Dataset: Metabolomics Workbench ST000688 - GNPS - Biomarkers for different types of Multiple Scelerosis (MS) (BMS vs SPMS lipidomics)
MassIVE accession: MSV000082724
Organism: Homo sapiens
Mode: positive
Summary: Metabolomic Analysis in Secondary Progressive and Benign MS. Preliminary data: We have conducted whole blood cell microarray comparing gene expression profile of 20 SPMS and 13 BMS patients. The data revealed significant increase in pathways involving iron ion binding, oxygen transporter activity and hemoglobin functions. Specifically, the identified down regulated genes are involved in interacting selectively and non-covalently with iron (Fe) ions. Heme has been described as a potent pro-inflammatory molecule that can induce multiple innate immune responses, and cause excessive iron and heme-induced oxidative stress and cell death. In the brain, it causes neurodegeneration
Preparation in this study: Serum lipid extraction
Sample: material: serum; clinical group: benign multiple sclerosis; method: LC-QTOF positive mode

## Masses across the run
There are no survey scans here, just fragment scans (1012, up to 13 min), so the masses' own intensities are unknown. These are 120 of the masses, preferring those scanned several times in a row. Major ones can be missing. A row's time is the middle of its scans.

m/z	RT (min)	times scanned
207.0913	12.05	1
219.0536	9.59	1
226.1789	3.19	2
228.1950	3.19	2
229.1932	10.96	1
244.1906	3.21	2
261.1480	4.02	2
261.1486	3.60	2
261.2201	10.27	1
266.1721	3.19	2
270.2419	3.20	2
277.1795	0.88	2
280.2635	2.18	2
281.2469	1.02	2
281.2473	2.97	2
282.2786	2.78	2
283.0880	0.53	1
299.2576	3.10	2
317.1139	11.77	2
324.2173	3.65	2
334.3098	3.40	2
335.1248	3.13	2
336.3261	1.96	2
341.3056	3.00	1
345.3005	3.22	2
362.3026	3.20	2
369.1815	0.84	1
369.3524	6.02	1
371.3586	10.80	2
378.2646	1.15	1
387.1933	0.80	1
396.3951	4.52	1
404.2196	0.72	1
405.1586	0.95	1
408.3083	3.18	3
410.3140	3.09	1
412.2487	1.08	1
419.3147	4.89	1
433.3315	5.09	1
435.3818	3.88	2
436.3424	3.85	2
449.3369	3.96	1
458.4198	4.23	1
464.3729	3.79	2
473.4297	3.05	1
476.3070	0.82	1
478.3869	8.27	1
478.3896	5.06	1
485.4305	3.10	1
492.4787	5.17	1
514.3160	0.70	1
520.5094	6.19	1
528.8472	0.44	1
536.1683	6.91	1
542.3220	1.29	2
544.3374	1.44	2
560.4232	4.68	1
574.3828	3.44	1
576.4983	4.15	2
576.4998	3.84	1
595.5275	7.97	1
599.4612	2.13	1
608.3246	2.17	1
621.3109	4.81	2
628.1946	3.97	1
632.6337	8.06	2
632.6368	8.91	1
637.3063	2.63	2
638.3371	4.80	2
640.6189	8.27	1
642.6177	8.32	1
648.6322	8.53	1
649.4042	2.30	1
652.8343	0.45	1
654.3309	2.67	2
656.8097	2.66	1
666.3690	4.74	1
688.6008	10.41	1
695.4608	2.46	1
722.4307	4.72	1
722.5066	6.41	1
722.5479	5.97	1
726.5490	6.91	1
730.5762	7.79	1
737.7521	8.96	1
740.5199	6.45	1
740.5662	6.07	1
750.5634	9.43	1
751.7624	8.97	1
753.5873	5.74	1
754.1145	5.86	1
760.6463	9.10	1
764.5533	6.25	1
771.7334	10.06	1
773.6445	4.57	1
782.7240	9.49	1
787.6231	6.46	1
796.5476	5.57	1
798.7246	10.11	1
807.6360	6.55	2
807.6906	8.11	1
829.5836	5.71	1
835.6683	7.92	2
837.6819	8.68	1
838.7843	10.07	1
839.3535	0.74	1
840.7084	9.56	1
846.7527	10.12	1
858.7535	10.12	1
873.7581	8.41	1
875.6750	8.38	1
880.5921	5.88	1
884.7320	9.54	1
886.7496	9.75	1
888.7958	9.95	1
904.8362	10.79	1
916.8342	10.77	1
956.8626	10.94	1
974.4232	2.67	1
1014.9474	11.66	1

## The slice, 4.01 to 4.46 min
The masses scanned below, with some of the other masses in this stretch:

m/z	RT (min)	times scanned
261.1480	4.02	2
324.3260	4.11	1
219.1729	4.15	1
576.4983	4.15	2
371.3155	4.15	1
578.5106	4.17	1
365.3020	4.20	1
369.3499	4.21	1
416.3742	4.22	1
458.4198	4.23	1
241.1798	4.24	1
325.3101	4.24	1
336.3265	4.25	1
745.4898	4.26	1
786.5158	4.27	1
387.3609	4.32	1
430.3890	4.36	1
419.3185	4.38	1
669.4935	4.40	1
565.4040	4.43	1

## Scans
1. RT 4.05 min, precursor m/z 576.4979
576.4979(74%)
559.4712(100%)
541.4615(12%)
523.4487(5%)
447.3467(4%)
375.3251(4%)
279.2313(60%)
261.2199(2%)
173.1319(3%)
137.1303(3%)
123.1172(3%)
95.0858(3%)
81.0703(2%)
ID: Ion C36H66NO4+, likely [M+NH4]+ of C36H62O4; structure open. Confidence 0.98. Likely class: Fatty Acyls.
Fragment ions:
279.2313 C18H31O2+
447.3467 C28H47O4+
523.4487 C36H59O2+ (loss of 2 H2O + NH3)
541.4615 C36H61O3+ (loss of H2O + NH3)
559.4712 C36H63O4+ (loss of NH3)
576.4979 precursor

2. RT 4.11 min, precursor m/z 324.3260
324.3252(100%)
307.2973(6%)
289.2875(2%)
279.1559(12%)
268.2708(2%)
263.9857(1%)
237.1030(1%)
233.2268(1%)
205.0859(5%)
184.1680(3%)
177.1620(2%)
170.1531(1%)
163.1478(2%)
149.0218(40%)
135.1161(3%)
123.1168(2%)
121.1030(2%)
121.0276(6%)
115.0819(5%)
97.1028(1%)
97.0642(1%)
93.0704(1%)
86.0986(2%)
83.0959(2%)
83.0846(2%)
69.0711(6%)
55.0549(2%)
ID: Tentative composition C21H42NO+.

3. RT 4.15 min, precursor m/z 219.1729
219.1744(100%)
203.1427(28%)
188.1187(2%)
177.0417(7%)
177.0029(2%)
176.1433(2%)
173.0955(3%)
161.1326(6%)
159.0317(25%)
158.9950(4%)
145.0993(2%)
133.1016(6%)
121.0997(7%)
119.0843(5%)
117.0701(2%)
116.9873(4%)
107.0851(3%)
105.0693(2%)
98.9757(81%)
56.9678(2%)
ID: Small ions: 161.1326 C12H17+, 133.1016 C10H13+.

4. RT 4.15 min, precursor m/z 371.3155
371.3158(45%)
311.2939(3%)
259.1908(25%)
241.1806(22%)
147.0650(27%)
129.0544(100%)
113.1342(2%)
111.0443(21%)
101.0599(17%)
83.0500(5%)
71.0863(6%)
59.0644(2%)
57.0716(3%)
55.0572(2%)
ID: Ion C22H43O4+, likely [M+H]+ of C22H42O4; structure open. Confidence 0.99. Likely class: Fatty Acyls.
Fragment ions:
71.0863 C5H11+
83.0500 C5H7O+
101.0599 C5H9O2+
111.0443 C6H7O2+
129.0544 C6H9O3+
147.0650 C6H11O4+
241.1806 C14H25O3+
259.1908 C14H27O4+
371.3158 precursor

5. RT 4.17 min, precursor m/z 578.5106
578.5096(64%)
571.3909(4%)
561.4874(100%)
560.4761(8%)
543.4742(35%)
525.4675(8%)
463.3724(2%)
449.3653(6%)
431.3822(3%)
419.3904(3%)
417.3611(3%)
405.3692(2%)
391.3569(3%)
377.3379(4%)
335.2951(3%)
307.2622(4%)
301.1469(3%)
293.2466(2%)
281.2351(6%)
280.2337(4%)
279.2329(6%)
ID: Ion C36H68NO4+, likely [M+NH4]+ of C36H64O4; structure open. Confidence 0.85. Likely class: Fatty Acyls.
Fragment ions:
279.2329 C18H31O2+
525.4675 C36H61O2+ (loss of 2 H2O + NH3)
543.4742 C36H63O3+ (loss of H2O + NH3)
561.4874 C36H65O4+ (loss of NH3)
578.5096 precursor

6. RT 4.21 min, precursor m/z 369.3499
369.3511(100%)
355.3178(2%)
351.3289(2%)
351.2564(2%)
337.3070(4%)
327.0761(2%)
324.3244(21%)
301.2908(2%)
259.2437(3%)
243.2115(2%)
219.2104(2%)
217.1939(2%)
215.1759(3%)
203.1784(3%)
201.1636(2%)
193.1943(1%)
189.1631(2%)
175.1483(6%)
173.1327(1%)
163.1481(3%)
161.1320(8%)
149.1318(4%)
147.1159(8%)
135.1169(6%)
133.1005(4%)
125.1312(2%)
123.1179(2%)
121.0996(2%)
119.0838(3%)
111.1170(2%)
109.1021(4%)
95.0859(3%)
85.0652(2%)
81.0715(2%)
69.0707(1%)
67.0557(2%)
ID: The ion is C27H45+. Confidence 0.99. Likely class: Steroids and steroid derivatives.
Fragment ions:
69.0707 C5H9+
95.0859 C7H11+
109.1021 C8H13+
111.1170 C8H15+
133.1005 C10H13+
135.1169 C10H15+
147.1159 C11H15+
149.1318 C11H17+
161.1320 C12H17+
163.1481 C12H19+
173.1327 C13H17+
175.1483 C13H19+
189.1631 C14H21+
193.1943 C14H25+
201.1636 C15H21+
203.1784 C15H23+
217.1939 C16H25+
219.2104 C16H27+
243.2115 C18H27+
369.3511 precursor

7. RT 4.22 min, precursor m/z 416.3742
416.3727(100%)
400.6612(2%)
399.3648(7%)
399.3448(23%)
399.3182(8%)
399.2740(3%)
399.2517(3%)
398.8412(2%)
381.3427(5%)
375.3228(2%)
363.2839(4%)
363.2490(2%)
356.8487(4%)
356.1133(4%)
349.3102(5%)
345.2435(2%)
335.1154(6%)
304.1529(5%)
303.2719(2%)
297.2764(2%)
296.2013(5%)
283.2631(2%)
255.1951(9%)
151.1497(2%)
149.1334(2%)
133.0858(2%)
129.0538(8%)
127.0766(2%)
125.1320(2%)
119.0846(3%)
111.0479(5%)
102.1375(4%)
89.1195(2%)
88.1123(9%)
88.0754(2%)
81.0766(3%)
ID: Tentative composition C24H50NO4+.

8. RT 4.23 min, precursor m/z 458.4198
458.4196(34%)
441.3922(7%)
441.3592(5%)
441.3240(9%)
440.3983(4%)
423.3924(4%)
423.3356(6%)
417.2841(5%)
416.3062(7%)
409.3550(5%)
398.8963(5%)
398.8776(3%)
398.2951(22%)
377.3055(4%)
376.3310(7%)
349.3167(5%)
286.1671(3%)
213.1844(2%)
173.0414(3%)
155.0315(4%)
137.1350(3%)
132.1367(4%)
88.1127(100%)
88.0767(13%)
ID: Ranked ion formulas (unconfirmed): C27H56NO4+, score 0.49. Small ions: 88.1127 C5H14N+.

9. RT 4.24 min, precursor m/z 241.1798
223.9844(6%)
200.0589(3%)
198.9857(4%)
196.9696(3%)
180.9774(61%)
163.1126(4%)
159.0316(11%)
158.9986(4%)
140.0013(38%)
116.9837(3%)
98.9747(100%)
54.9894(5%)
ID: The ion is C14H25O3+. This ion alone may not settle the call. Much of the strong signal is not assigned to this ion.

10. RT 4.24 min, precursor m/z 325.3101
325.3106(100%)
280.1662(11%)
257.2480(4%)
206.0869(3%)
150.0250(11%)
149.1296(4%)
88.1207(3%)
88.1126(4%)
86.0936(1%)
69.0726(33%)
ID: The ion is C21H41O2+. This scan alone may not settle the call.

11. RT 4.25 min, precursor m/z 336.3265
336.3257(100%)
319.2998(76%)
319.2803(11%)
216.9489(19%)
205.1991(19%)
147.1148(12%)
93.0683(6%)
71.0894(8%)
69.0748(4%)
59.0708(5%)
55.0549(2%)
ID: Ranked ion formulas (unconfirmed): C22H42NO+, score 0.65. If right, neutral C22H41NO, [M+H]+. Mass differences fit NH3 to 319.2998.

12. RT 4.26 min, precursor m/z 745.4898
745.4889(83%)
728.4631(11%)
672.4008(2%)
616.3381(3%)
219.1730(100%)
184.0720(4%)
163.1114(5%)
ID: Tentatively CC(C)(C)c1cc(Cn2c(=O)n(Cc3cc(C(C)(C)C)c(O)c(C(C)(C)C)c3)c(=O)n(Cc3cc(C(C)(C)C)c(O)c(C(C)(C)C)c3)c2=O)ccc1O (C44H61N3O6, [M+NH4]+). Confidence 0.67. Likely class: Benzene and substituted derivatives.
Fragment ions:
163.1114 C11H15O+
728.4631 C44H62N3O6+ (loss of NH3)
745.4889 precursor
Possible structures for C44H61N3O6 [M+NH4]+ (probability):
0.67 CC(C)(C)c1cc(Cn2c(=O)n(Cc3cc(C(C)(C)C)c(O)c(C(C)(C)C)c3)c(=O)n(Cc3cc(C(C)(C)C)c(O)c(C(C)(C)C)c3)c2=O)ccc1O
0.33 something else

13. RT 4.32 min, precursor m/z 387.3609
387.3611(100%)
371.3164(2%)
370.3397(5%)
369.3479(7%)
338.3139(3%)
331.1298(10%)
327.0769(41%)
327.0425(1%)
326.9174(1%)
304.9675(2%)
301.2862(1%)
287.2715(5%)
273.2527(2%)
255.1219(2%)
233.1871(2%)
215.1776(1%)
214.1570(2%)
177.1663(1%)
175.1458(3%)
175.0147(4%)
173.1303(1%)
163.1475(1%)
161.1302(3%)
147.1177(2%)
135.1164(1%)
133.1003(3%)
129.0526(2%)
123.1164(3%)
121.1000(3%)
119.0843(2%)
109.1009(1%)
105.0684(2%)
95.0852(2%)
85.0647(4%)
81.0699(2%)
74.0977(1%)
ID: Tentative composition C27H47O+.

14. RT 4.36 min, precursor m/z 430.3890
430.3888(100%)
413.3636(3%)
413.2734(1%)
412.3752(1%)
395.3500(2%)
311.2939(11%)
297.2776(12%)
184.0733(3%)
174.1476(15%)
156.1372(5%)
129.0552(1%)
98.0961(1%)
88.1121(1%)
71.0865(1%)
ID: The ion is C25H52NO4+. Confidence 1.00. Likely class: Fatty Acyls.
Fragment ions:
88.1121 C5H14N+
98.0961 C6H12N+
156.1372 C9H18NO+
174.1476 C9H20NO2+
297.2776 C19H37O2+
311.2939 C20H39O2+
395.3500 C25H47O3+ (loss of H2O + NH3)
412.3752 C25H50NO3+ (loss of H2O)
413.3636 C25H49O4+ (loss of NH3)
430.3888 precursor

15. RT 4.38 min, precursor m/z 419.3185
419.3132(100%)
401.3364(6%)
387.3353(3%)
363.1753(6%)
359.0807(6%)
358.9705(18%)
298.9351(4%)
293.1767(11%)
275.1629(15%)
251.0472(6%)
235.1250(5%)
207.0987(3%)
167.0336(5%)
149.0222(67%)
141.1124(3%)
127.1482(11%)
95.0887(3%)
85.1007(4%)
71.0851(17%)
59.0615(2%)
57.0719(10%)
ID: Tentative composition C26H43O4+. This scan alone may not settle the call. Confidence 0.74.
Fragment ions:
71.0851 C5H11+
85.1007 C6H13+
127.1482 C9H19+
149.0222 C8H5O3+
167.0336 C8H7O4+
275.1629 C17H23O3+
419.3132 precursor
Possible structures for C26H42O4 [M+H]+ (probability):
0.08 Diisononyl phthalate, CC(C)CCCCCCOC(=O)c1ccccc1C(=O)OCCCCCCC(C)C
0.04 bis(4,6-dimethylheptyl) benzene-1,2-dicarboxylate, CC(C)CC(C)CCCOC(=O)c1ccccc1C(=O)OCCCC(C)CC(C)C
0.03 bis(4,5-dimethylheptyl) benzene-1,2-dicarboxylate, CCC(C)C(C)CCCOC(=O)c1ccccc1C(=O)OCCCC(C)C(C)CC
0.85 something else

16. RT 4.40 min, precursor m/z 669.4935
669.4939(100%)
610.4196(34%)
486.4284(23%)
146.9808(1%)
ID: A weak lead: SM 30:1;O2, C35H71N2O6P, [M+Na]+. Confidence 0.54.
Fragment ions:
610.4196 C32H62NNaO6P+ (loss of C3H9N)
669.4939 precursor

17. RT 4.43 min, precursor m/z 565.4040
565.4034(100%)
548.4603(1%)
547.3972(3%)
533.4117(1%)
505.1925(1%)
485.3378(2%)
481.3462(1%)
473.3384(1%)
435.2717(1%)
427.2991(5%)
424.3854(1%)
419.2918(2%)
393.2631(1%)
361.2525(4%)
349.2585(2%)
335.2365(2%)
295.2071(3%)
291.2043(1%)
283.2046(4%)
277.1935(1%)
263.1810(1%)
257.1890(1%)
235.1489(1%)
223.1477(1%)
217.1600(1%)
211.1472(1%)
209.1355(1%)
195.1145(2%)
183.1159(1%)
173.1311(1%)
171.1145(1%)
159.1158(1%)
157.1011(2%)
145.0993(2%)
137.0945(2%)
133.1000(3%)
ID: The ion is C40H53O2+. Confidence 0.96. Likely class: Prenol lipids.
Fragment ions:
133.1000 C10H13+
157.1011 C12H13+
159.1158 C12H15+
183.1159 C14H15+
211.1472 C16H19+
223.1477 C17H19+
235.1489 C18H19+
257.1890 C18H25O+
277.1935 C21H25+
283.2046 C20H27O+
295.2071 C21H27O+
335.2365 C24H31O+
361.2525 C26H33O+
419.2918 C29H39O2+
427.2991 C31H39O+
473.3384 C33H45O2+ (loss of C7H8)
481.3462 C35H45O+ (loss of C5H8O)
485.3378 C34H45O2+ (loss of C6H8)
565.4034 precursor

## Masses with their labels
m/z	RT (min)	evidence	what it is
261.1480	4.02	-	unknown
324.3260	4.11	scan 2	tentatively C21H42NO+
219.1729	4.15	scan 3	unknown
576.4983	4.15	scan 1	probably C36H62O4 [M+NH4]+
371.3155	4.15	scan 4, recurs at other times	probably C22H42O4 [M+H]+ (perhaps background, or a peak's tail)
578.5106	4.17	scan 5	probably C36H64O4 [M+NH4]+
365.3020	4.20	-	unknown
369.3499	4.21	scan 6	C27H45+
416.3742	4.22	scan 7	tentatively C24H50NO4+
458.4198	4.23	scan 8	unknown
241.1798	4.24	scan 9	probably C14H25O3+ (the spectrum may be mixed)
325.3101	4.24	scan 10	probably C21H41O2+
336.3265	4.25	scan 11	unknown
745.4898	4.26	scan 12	tentatively CC(C)(C)c1cc(Cn2c(=O)n(Cc3cc(C(C)(C)C)c(O)c(C(C)(C)C)c3)c(=O)n(Cc3cc(C(C)(C)C)c(O)c(C(C)(C)C)c3)c2=O)ccc1O, C44H61N3O6 [M+NH4]+, usually a lab contaminant
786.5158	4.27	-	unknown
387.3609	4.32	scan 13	tentatively C27H47O+
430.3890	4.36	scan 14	C25H52NO4+
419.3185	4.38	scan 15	tentatively C26H43O4+
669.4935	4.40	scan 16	tentatively SM 30:1;O2, C35H71N2O6P [M+Na]+
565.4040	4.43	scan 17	C40H53O2+